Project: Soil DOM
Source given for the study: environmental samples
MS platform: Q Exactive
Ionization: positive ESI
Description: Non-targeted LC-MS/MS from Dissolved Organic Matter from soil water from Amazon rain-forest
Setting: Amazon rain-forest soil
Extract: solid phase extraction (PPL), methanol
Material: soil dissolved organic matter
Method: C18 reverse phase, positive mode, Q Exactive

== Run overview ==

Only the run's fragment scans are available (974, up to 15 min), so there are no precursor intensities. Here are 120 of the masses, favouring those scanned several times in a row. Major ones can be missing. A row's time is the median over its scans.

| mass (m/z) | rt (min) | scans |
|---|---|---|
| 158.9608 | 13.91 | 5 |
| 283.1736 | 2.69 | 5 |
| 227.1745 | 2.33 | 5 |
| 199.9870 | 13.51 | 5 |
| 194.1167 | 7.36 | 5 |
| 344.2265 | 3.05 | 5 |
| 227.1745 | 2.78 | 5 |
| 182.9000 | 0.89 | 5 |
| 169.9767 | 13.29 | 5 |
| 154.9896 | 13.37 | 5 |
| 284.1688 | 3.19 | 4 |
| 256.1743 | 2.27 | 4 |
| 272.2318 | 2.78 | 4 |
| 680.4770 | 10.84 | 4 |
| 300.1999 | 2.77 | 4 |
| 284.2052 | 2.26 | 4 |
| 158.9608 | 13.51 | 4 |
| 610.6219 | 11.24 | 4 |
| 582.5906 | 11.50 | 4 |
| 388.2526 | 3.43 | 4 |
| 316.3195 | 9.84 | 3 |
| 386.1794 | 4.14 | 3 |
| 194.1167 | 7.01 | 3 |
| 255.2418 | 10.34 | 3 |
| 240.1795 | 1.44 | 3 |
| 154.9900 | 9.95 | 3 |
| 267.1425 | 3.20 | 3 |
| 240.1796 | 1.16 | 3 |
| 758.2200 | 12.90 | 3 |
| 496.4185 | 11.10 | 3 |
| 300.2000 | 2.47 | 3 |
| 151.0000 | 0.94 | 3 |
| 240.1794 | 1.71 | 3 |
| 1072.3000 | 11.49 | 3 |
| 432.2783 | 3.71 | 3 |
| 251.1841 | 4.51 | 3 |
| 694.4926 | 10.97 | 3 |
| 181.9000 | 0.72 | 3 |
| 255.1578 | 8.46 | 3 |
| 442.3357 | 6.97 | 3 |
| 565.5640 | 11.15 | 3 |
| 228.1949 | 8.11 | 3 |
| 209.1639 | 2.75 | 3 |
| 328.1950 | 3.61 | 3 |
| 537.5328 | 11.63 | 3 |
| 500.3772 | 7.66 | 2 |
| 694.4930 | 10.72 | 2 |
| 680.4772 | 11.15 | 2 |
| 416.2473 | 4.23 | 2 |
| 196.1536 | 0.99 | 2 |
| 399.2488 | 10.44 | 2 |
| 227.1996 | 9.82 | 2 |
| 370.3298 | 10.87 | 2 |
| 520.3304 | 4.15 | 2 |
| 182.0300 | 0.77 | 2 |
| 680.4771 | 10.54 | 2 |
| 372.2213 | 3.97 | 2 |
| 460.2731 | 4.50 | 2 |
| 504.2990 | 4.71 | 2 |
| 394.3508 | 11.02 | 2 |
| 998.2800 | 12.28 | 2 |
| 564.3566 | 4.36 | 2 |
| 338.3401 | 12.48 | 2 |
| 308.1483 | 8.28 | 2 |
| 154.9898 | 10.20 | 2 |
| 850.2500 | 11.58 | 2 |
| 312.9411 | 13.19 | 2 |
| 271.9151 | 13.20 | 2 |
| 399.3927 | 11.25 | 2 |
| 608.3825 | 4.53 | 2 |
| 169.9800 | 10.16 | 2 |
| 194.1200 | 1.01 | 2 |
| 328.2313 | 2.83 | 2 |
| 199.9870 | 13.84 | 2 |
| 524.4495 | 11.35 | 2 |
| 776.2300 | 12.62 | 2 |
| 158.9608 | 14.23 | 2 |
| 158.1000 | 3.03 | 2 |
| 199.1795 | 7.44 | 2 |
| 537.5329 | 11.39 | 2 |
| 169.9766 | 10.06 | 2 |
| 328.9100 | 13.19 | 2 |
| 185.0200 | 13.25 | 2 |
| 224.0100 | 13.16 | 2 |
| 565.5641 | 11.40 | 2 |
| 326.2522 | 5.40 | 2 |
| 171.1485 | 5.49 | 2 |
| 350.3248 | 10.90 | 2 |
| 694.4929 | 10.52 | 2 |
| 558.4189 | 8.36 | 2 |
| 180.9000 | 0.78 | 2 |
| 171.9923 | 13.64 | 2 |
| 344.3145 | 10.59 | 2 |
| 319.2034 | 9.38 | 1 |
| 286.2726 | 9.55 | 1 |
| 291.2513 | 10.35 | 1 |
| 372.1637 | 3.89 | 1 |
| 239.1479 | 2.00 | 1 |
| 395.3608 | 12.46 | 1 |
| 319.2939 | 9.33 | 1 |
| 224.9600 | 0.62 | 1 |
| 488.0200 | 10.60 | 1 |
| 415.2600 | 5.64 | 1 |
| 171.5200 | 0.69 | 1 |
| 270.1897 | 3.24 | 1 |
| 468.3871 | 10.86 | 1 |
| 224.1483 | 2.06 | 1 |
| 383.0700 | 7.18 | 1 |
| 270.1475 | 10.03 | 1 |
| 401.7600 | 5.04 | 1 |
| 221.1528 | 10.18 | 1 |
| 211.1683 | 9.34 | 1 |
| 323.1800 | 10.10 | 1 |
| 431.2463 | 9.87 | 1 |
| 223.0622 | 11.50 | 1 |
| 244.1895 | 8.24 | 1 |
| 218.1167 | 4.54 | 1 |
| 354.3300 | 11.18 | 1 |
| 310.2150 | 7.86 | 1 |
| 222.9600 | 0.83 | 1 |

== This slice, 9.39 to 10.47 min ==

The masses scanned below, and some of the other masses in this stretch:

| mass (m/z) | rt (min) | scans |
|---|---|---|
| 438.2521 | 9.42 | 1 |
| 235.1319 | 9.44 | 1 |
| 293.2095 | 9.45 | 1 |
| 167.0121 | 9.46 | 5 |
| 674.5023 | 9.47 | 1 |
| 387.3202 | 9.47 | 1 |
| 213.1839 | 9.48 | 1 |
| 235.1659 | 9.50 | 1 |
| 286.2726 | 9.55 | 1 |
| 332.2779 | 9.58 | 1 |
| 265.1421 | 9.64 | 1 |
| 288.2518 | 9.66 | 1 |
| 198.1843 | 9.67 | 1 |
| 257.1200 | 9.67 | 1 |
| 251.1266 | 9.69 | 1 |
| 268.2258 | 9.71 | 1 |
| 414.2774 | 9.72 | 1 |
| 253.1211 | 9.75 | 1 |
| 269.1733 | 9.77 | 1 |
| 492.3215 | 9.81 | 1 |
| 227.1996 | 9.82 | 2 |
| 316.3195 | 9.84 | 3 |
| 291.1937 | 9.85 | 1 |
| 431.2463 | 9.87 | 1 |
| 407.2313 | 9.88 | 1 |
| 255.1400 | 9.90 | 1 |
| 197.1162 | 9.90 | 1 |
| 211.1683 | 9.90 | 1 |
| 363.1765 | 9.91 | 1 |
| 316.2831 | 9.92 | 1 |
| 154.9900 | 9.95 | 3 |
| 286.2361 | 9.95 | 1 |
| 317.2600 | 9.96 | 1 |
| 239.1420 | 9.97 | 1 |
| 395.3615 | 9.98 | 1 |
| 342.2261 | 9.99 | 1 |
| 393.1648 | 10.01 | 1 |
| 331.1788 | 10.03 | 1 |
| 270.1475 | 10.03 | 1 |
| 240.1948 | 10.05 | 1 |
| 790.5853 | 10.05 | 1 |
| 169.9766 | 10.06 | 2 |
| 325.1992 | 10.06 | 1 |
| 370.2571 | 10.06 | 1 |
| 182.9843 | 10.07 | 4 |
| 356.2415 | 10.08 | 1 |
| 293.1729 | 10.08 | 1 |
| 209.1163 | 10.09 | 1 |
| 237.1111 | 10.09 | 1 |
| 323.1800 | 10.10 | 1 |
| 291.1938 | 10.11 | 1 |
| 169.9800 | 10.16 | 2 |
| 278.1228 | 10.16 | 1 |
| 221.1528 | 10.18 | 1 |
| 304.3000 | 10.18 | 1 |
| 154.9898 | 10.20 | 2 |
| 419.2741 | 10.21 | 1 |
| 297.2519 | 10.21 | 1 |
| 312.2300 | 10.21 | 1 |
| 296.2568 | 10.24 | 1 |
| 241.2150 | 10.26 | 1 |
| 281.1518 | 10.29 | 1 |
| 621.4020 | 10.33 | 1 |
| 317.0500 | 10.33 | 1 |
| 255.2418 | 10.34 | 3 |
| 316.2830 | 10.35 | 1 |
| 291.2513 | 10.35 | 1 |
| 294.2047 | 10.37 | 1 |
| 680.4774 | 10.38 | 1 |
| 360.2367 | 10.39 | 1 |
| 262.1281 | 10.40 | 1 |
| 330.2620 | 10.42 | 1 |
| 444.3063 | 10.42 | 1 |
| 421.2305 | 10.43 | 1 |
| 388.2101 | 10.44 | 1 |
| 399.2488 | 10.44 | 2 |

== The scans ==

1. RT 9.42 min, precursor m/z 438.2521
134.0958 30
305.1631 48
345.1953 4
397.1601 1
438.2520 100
C29H32N3O+; most likely C29H31N3O as [M+H]+. No structure assigned.
Peak formulas, by exact mass:
  134.0958: C9H12N+
  305.1631: C20H21N2O+
  345.1953: C23H25N2O+ (loss of C6H7N)
  438.2520: C29H32N3O+ precursor

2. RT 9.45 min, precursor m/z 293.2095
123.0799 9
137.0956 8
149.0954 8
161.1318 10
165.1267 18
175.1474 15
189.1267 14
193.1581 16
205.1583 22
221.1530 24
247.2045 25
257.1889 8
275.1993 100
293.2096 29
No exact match. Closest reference: 5-hydroxyculmorin, CC1(C)C(O)CCC2(C)C3C(O)CC2(C)C(O)C31 ([M+H-H2O]+ 237.1849), shifted by +56.0262 (+C3H4O). Ion formula C18H29O3+. The link is tentative.
Peak formulas, by exact mass:
  123.0799: C8H11O+
  137.0956: C9H13O+
  149.0954: C10H13O+
  161.1318: C12H17+
  165.1267: C11H17O+
  175.1474: C13H19+
  189.1267: C13H17O+
  193.1581: C13H21O+
  205.1583: C14H21O+ (loss of C4H8O2)
  247.2045: C17H27O+ (loss of CH2O2)
  257.1889: C18H25O+ (loss of 2 H2O)
  275.1993: C18H27O2+ (loss of H2O)
  293.2096: C18H29O3+ precursor

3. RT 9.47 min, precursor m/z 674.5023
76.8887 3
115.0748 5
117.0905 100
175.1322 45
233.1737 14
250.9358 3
Likely PPG (11), CC(O)COC(C)COC(C)COC(C)COC(C)COC(C)COC(C)COC(C)COC(C)COC(C)COC(C)CO (C33H68O12, [M+NH4]+). Likely class: Organooxygen compounds.
Possible structures for C33H68O12 [M+NH4]+ (probability):
  PPG (11), CC(O)COC(C)COC(C)COC(C)COC(C)COC(C)COC(C)COC(C)COC(C)COC(C)COC(C)CO, p=0.70
  other, p=0.30
Peak formulas, by exact mass:
  115.0748: C6H11O2+
  117.0905: C6H13O2+
  175.1322: C9H19O3+
  233.1737: C12H25O4+

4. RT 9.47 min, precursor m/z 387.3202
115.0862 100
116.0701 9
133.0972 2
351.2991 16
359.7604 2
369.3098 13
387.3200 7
Tentatively 3-hydroxyhexadecanoyl ornithine, CCCCCCCCCCCCCC(O)CC(=O)NC(CCCN)C(=O)O or a related isomer (C21H42N2O4, [M+H]+). Likely class: Carboxylic acids and derivatives.
Peak formulas, by exact mass:
  115.0862: C5H11N2O+
  116.0701: C5H10NO2+
  351.2991: C21H39N2O2+ (loss of 2 H2O)
  369.3098: C21H41N2O3+ (loss of H2O)
  387.3200: C21H43N2O4+ precursor

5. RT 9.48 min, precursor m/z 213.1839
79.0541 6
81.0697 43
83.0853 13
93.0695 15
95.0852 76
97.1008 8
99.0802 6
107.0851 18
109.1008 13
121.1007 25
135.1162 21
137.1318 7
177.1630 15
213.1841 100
C13H25O2+; most likely C13H24O2 as [M+H]+. No structure assigned.
Peak formulas, by exact mass:
  79.0541: C6H7+
  81.0697: C6H9+
  83.0853: C6H11+
  93.0695: C7H9+
  95.0852: C7H11+
  97.1008: C7H13+
  99.0802: C6H11O+
  107.0851: C8H11+
  109.1008: C8H13+
  135.1162: C10H15+
  137.1318: C10H17+ (loss of C3H8O2)
  177.1630: C13H21+ (loss of 2 H2O)
  213.1841: C13H25O2+ precursor

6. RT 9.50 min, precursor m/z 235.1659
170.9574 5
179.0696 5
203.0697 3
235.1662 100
Comes out with scan 5, and together they fit one molecule, C13H24O2, as [M+H]+ there and [M+Na]+ here. So this ion is probably C13H24NaO2+.

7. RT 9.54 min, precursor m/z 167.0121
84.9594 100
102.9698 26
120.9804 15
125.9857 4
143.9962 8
Reads as inorganic or metal-containing ion.

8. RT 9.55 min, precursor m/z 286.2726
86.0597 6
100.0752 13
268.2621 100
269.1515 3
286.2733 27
C17H36NO2+; most likely C17H35NO2 as [M+H]+. No structure assigned.
Peak formulas, by exact mass:
  86.0597: C4H8NO+
  100.0752: C5H10NO+
  268.2621: C17H34NO+ (loss of H2O)
  286.2733: C17H36NO2+ precursor

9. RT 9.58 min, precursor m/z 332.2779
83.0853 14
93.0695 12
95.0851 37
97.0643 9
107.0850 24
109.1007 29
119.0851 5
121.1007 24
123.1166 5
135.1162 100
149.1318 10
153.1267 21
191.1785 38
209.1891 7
C18H38NO4+; most likely C18H34O4 as [M+NH4]+. No structure assigned.
Possible structures for C18H34O4 [M+NH4]+ (probability):
  CC(C)CC(C)(C#CC(C)(CC(C)C)OCCO)OCCO, p=0.29
  other, p=0.71
Peak formulas, by exact mass:
  83.0853: C6H11+
  93.0695: C7H9+
  95.0851: C7H11+
  97.0643: C6H9O+
  107.0850: C8H11+
  109.1007: C8H13+
  119.0851: C9H11+
  121.1007: C9H13+
  123.1166: C9H15+
  135.1162: C10H15+
  149.1318: C11H17+
  153.1267: C10H17O+

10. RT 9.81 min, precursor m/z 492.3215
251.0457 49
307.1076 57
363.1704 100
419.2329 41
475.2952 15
Tentatively bis(2,4-ditert-butylphenyl) hydrogen phosphate, CC(C)(C)c1ccc(OP(=O)(O)Oc2ccc(C(C)(C)C)cc2C(C)(C)C)c(C(C)(C)C)c1 (C28H43O4P, [M+NH4]+). Likely class: Organic phosphoric acids and derivatives.
Possible structures for C28H43O4P [M+NH4]+ (probability):
  bis(2,4-ditert-butylphenyl) hydrogen phosphate, CC(C)(C)c1ccc(OP(=O)(O)Oc2ccc(C(C)(C)C)cc2C(C)(C)C)c(C(C)(C)C)c1, p=0.64
  bis(2,6-ditert-butylphenyl) hydrogen phosphate, CC(C)(C)c1cccc(C(C)(C)C)c1OP(=O)(O)Oc1c(C(C)(C)C)cccc1C(C)(C)C, p=0.04
  bis(3,5-ditert-butylphenyl) hydrogen phosphate, CC(C)(C)c1cc(OP(=O)(O)Oc2cc(C(C)(C)C)cc(C(C)(C)C)c2)cc(C(C)(C)C)c1, p=0.03
  other, p=0.29
Peak formulas, by exact mass:
  251.0457: C12H12O4P+
  307.1076: C16H20O4P+
  363.1704: C20H28O4P+
  419.2329: C24H36O4P+ (loss of C4H11N)
  475.2952: C28H44O4P+ (loss of NH3)

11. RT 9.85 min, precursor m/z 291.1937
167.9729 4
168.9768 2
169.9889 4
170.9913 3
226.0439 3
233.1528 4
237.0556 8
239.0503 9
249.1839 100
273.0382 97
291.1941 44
The ion is C18H27O3+. This scan alone may not settle the call.
Peak formulas, by exact mass:
  249.1839: C16H25O2+ (loss of C2H2O)
  291.1941: C18H27O3+ precursor

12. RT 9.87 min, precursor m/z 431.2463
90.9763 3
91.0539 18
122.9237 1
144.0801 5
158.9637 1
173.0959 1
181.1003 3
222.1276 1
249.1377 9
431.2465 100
The ion is C31H31N2+.
Peak formulas, by exact mass:
  91.0539: C7H7+
  144.0801: C10H10N+
  181.1003: C14H13+
  222.1276: C16H16N+
  249.1377: C17H17N2+
  431.2465: C31H31N2+ precursor

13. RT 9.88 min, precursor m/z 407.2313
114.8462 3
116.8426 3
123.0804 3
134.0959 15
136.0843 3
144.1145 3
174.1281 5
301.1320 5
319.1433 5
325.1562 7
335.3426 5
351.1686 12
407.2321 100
C25H31N2O3+; most likely C25H30N2O3 as [M+H]+. No structure assigned.
Peak formulas, by exact mass:
  123.0804: C8H11O+
  134.0959: C9H12N+
  319.1433: C20H19N2O2+ (loss of C5H12O)
  325.1562: C24H21O+
  351.1686: C21H23N2O3+ (loss of C4H8)
  407.2321: C25H31N2O3+ precursor

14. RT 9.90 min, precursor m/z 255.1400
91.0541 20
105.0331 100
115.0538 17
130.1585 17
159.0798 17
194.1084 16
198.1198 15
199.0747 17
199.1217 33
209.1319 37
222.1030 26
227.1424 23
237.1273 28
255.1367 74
By mass alone: 91.0541 C7H7+. No formula scored well. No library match.

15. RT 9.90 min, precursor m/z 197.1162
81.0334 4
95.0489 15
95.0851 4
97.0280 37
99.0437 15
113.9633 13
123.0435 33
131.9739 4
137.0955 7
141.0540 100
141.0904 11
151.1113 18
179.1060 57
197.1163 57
The ion is C11H17O3+.
Peak formulas, by exact mass:
  81.0334: C5H5O+
  95.0489: C6H7O+
  95.0851: C7H11+
  97.0280: C5H5O2+
  99.0437: C5H7O2+ (loss of C6H10O)
  123.0435: C7H7O2+ (loss of C4H10O)
  137.0955: C9H13O+ (loss of C2H4O2)
  141.0540: C7H9O3+ (loss of C4H8)
  141.0904: C8H13O2+ (loss of C3H4O)
  151.1113: C10H15O+ (loss of CH2O2)
  179.1060: C11H15O2+ (loss of H2O)
  197.1163: C11H17O3+ precursor

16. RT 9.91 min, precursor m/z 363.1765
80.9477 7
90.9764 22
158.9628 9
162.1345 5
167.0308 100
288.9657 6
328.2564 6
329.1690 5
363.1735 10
Best ion formula, uncertain: C18H28NaO6+. Another ion of the same compound would help confirm this.
Peak formulas, by exact mass:
  167.0308: C6H8NaO4+
  363.1735: C18H28NaO6+ precursor

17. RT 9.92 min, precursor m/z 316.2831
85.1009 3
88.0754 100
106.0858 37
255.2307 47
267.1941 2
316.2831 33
Likely N,N-bis(2-hydroxyethyl)tetradecanamide, CCCCCCCCCCCCCC(=O)N(CCO)CCO or a close isomer (C18H37NO3, [M+H]+). Likely class: Fatty Acyls.
Peak formulas, by exact mass:
  88.0754: C4H10NO+
  106.0858: C4H12NO2+
  255.2307: C16H31O2+ (loss of C2H7NO)
  316.2831: C18H38NO3+ precursor

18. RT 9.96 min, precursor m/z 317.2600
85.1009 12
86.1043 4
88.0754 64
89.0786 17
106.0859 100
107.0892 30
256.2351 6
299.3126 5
By mass alone: 106.0859 C4H12NO2+, 88.0754 C4H10NO+, 85.1009 C6H13+. No formula scored well. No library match.

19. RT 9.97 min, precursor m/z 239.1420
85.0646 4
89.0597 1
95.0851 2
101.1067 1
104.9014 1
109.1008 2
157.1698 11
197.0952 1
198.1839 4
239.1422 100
Best ion formula, uncertain: C17H19O+.

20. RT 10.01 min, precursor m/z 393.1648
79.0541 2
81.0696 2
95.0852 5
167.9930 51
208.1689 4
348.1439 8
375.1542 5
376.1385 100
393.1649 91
C20H29N2O2S2+; most likely C20H28N2O2S2 as [M+H]+. No structure assigned. Likely class: Benzothiazoles.
Peak formulas, by exact mass:
  95.0852: C7H11+
  167.9930: C7H6NS2+
  348.1439: C19H26NOS2+ (loss of CH3NO)
  375.1542: C20H27N2OS2+ (loss of H2O)
  376.1385: C20H26NO2S2+ (loss of NH3)
  393.1649: C20H29N2O2S2+ precursor

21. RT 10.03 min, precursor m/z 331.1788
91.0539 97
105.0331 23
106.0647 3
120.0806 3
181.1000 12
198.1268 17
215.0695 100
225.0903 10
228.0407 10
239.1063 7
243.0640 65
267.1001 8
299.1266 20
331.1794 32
Best ion formula, uncertain: C22H23N2O+.

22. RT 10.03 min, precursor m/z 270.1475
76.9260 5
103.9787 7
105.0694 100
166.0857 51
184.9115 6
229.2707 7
C17H20NO2+; most likely C17H19NO2 as [M+H]+. No structure assigned.
Peak formulas, by exact mass:
  105.0694: C8H9+
  166.0857: C9H12NO2+

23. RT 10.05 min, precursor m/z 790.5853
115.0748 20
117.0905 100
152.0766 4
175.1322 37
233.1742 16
Likely CC(O)COC(C)COC(C)COC(C)COC(C)COC(C)COC(C)COC(C)COC(C)COC(C)COC(C)COC(C)COC(C)CO (C39H80O14, [M+NH4]+). Likely class: Organooxygen compounds.
Possible structures for C39H80O14 [M+NH4]+ (probability):
  CC(O)COC(C)COC(C)COC(C)COC(C)COC(C)COC(C)COC(C)COC(C)COC(C)COC(C)COC(C)COC(C)CO, p=0.75
  other, p=0.25
Peak formulas, by exact mass:
  115.0748: C6H11O2+
  117.0905: C6H13O2+
  175.1322: C9H19O3+
  233.1742: C12H25O4+

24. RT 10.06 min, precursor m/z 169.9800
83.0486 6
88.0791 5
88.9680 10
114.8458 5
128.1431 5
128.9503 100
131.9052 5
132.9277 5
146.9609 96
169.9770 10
Reads as inorganic or metal-containing ion.

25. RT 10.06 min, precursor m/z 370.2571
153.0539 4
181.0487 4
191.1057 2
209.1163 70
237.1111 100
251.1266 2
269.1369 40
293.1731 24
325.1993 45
Best ion formula, uncertain: C20H36NO5+.
Peak formulas, by exact mass:
  209.1163: C12H17O3+
  269.1369: C14H21O5+
  293.1731: C17H25O4+
  325.1993: C18H29O5+ (loss of C2H7N)

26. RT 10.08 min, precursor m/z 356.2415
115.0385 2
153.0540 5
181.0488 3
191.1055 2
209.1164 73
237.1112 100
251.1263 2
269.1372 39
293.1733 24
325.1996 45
Best ion formula, uncertain: C19H34NO5+. Another ion of the same compound would help confirm this.
Peak formulas, by exact mass:
  153.0540: C8H9O3+
  209.1164: C12H17O3+
  269.1372: C14H21O5+ (loss of C5H13N)
  293.1733: C17H25O4+
  325.1996: C18H29O5+ (loss of CH5N)

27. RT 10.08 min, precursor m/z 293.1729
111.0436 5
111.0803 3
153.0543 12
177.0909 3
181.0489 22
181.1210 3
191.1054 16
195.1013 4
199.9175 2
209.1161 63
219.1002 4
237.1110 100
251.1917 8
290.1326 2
C17H25O4+; most likely C17H24O4 as [M+H]+. No structure assigned.
Peak formulas, by exact mass:
  111.0436: C6H7O2+
  153.0543: C8H9O3+
  181.0489: C9H9O4+
  191.1054: C12H15O2+
  209.1161: C12H17O3+ (loss of C5H8O)
  237.1110: C13H17O4+ (loss of C4H8)

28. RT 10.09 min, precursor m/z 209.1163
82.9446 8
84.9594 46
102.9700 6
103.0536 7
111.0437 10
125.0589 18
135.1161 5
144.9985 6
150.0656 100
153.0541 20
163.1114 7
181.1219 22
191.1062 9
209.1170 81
The ion is C12H17O3+. This scan alone may not settle the call.

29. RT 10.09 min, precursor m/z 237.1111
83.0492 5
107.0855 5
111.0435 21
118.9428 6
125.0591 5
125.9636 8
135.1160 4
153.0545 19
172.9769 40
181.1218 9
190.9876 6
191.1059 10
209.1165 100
The ion is C13H17O4+.
Possible structures for C13H16O4 [M+H]+ (probability):
  CC1(C)CC(=O)C2=C(C1)OC1OC(=O)CC21C, p=0.07
  CC1(C)CC(=O)C2=C(C1)OC1(CCC(=O)O1)C2, p=0.06
  other, p=0.87
Peak formulas, by exact mass:
  83.0492: C5H7O+
  107.0855: C8H11+
  111.0435: C6H7O2+
  125.0591: C7H9O2+
  135.1160: C10H15+
  153.0545: C8H9O3+ (loss of C5H8O)
  181.1218: C11H17O2+ (loss of C2O2)
  191.1059: C12H15O2+ (loss of CH2O2)
  209.1165: C12H17O3+ (loss of CO)

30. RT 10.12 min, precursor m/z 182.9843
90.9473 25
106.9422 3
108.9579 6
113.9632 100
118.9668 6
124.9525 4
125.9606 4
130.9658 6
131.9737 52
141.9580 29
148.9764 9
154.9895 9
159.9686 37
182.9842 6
Reads as iron adduct ion (FeC5H7N2O2+).

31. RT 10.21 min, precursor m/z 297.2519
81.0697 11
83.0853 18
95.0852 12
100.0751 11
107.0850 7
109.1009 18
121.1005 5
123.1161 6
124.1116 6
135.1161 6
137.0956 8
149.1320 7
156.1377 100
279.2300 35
By mass alone: 156.1377 C9H18NO+, 149.1320 C11H17+, 137.0956 C9H13O+, 135.1161 C10H15+, 124.1116 C8H14N+, 123.1161 C9H15+, 109.1009 C8H13+, 107.0850 C8H11+, 100.0751 C5H10NO+, 95.0852 C7H11+, 83.0853 C6H11+, 81.0697 C6H9+. No formula scored well. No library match.

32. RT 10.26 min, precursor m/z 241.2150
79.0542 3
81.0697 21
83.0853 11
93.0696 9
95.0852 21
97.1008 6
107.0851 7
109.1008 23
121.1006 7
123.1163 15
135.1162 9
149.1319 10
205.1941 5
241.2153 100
C15H29O2+; most likely C15H28O2 as [M+H]+. No structure assigned.
Peak formulas, by exact mass:
  79.0542: C6H7+
  81.0697: C6H9+
  83.0853: C6H11+
  93.0696: C7H9+
  95.0852: C7H11+
  97.1008: C7H13+
  107.0851: C8H11+
  109.1008: C8H13+
  121.1006: C9H13+
  123.1163: C9H15+
  205.1941: C15H25+ (loss of 2 H2O)
  241.2153: C15H29O2+ precursor

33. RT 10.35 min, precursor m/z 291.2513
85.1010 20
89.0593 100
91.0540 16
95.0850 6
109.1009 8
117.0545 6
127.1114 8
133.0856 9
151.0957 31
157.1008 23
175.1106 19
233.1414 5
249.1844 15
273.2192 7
C16H35O4+; most likely C16H34O4 as [M+H]+. No structure assigned. Likely class: Organooxygen compounds.
Peak formulas, by exact mass:
  85.1010: C6H13+
  91.0540: C7H7+
  95.0850: C7H11+
  109.1009: C8H13+
  117.0545: C5H9O3+
  127.1114: C8H15O+
  151.0957: C6H15O4+

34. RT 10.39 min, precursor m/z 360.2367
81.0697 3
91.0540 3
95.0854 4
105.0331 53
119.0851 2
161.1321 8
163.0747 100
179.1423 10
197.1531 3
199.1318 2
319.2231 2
Best ion formula, uncertain: C18H34NO6+. The call may need more than this one scan.
Peak formulas, by exact mass:
  95.0854: C7H11+
  105.0331: C7H5O+
  161.1321: C12H17+
  163.0747: C10H11O2+
  179.1423: C12H19O+

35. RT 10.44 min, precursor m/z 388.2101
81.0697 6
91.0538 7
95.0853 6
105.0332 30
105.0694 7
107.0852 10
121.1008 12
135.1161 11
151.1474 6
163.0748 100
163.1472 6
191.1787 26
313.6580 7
The ion is C22H30NO5+.
Peak formulas, by exact mass:
  81.0697: C6H9+
  91.0538: C7H7+
  95.0853: C7H11+
  105.0332: C7H5O+
  105.0694: C8H9+
  107.0852: C8H11+
  121.1008: C9H13+
  135.1161: C10H15+
  151.1474: C11H19+
  163.0748: C10H11O2+
  163.1472: C12H19+
  191.1787: C14H23+

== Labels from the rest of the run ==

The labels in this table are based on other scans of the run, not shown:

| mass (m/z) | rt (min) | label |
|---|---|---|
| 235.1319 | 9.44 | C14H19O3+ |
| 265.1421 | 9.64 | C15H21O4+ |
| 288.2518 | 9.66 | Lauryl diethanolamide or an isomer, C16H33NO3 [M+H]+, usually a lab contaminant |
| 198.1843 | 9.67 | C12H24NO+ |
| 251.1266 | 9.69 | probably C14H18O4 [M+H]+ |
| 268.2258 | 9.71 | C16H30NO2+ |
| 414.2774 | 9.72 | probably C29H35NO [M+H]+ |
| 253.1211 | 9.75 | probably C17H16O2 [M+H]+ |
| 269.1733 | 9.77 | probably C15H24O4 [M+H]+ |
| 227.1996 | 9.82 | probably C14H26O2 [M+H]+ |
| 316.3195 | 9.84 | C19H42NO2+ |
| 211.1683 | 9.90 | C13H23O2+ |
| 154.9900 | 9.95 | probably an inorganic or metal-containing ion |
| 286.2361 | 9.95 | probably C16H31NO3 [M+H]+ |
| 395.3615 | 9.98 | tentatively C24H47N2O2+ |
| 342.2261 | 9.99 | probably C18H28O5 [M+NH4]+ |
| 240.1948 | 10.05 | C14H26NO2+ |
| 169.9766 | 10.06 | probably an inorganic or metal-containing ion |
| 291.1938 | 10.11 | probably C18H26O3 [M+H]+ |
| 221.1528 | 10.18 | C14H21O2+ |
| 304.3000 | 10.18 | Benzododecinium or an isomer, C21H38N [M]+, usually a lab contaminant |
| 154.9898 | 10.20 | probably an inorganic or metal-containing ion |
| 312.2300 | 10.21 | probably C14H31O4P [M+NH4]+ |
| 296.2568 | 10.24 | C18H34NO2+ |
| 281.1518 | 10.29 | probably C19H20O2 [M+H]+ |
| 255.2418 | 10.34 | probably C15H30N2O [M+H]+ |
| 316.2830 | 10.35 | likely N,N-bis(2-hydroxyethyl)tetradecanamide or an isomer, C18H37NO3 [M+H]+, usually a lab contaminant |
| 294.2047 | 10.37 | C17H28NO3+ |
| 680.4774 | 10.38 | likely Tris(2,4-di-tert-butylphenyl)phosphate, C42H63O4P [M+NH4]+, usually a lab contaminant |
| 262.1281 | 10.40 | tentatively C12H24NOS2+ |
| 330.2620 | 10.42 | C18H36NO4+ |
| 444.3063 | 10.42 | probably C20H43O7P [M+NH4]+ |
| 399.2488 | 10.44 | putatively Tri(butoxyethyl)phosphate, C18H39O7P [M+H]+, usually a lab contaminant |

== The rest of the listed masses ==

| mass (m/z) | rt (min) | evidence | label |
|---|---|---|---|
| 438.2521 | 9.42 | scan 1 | probably C29H31N3O [M+H]+ |
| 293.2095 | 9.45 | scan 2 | C18H29O3+ |
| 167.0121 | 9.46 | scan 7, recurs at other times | probably an inorganic or metal-containing ion (perhaps background, or a peak's tail) |
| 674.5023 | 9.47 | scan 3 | likely PPG (11), C33H68O12 [M+NH4]+, usually a lab contaminant |
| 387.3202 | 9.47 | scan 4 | tentatively 3-hydroxyhexadecanoyl ornithine or an isomer, C21H42N2O4 [M+H]+ |
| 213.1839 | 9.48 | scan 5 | probably C13H24O2 [M+H]+ |
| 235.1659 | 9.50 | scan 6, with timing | probably [M+Na]+ of the molecule that gives 213.1839 (C13H24O2) |
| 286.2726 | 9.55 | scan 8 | probably C17H35NO2 [M+H]+ |
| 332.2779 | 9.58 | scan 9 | probably C18H34O4 [M+NH4]+ |
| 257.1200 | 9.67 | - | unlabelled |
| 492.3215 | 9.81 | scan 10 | tentatively bis(2,4-ditert-butylphenyl) hydrogen phosphate, C28H43O4P [M+NH4]+, usually a lab contaminant |
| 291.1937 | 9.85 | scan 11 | probably C18H27O3+ |
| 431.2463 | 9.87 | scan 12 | C31H31N2+ |
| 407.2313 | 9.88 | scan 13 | probably C25H30N2O3 [M+H]+ |
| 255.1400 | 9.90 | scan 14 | unlabelled |
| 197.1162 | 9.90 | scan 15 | C11H17O3+ |
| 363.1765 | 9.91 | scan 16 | tentatively C18H28NaO6+ |
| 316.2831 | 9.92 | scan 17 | likely N,N-bis(2-hydroxyethyl)tetradecanamide or an isomer, C18H37NO3 [M+H]+, usually a lab contaminant |
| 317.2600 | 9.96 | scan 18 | unlabelled |
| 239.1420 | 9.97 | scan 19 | tentatively C17H19O+ |
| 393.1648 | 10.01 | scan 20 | probably C20H28N2O2S2 [M+H]+ |
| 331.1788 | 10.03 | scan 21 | tentatively C22H23N2O+ |
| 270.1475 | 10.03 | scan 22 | probably C17H19NO2 [M+H]+ |
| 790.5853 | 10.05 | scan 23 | likely CC(O)COC(C)COC(C)COC(C)COC(C)COC(C)COC(C)COC(C)COC(C)COC(C)COC(C)COC(C)COC(C)CO, C39H80O14 [M+NH4]+, usually a lab contaminant |
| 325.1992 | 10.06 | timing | probably [M+H]+ of the molecule that gives 342.2261 (C18H28O5) |
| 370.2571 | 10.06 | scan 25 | tentatively C20H36NO5+ |
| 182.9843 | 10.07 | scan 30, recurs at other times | probably an iron adduct ion (perhaps background, or a peak's tail) |
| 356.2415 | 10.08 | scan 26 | tentatively C19H34NO5+ |
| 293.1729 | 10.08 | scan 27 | probably C17H24O4 [M+H]+ |
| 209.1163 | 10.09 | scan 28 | probably C12H17O3+ |
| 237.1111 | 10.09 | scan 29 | C13H17O4+ |
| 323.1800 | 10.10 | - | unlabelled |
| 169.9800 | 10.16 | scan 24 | probably an inorganic or metal-containing ion |
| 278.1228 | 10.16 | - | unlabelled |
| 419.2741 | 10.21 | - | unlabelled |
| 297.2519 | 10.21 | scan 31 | unlabelled |
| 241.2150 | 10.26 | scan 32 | probably C15H28O2 [M+H]+ |
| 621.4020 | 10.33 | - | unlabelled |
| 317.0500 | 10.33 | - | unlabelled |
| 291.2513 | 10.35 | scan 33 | probably C16H34O4 [M+H]+ |
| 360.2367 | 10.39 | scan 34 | tentatively C18H34NO6+ |
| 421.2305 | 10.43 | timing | probably [M+Na]+ of the molecule that gives 399.2488 (putatively Tri(butoxyethyl)phosphate), usually a lab contaminant |
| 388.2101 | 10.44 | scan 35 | C22H30NO5+ |

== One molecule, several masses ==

- At 9.48 min, 2 masses probably come from one molecule, C13H24O2: 213.1839 [M+H]+ and 235.1659 [M+Na]+.
- At 9.99 min, 2 masses probably come from one molecule, C18H28O5: 342.2261 [M+NH4]+ and 325.1992 [M+H]+.
- At 10.44 min, 2 masses probably come from one molecule, putatively Tri(butoxyethyl)phosphate (C18H39O7P), usually a lab contaminant: 399.2488 [M+H]+ and 421.2305 [M+Na]+.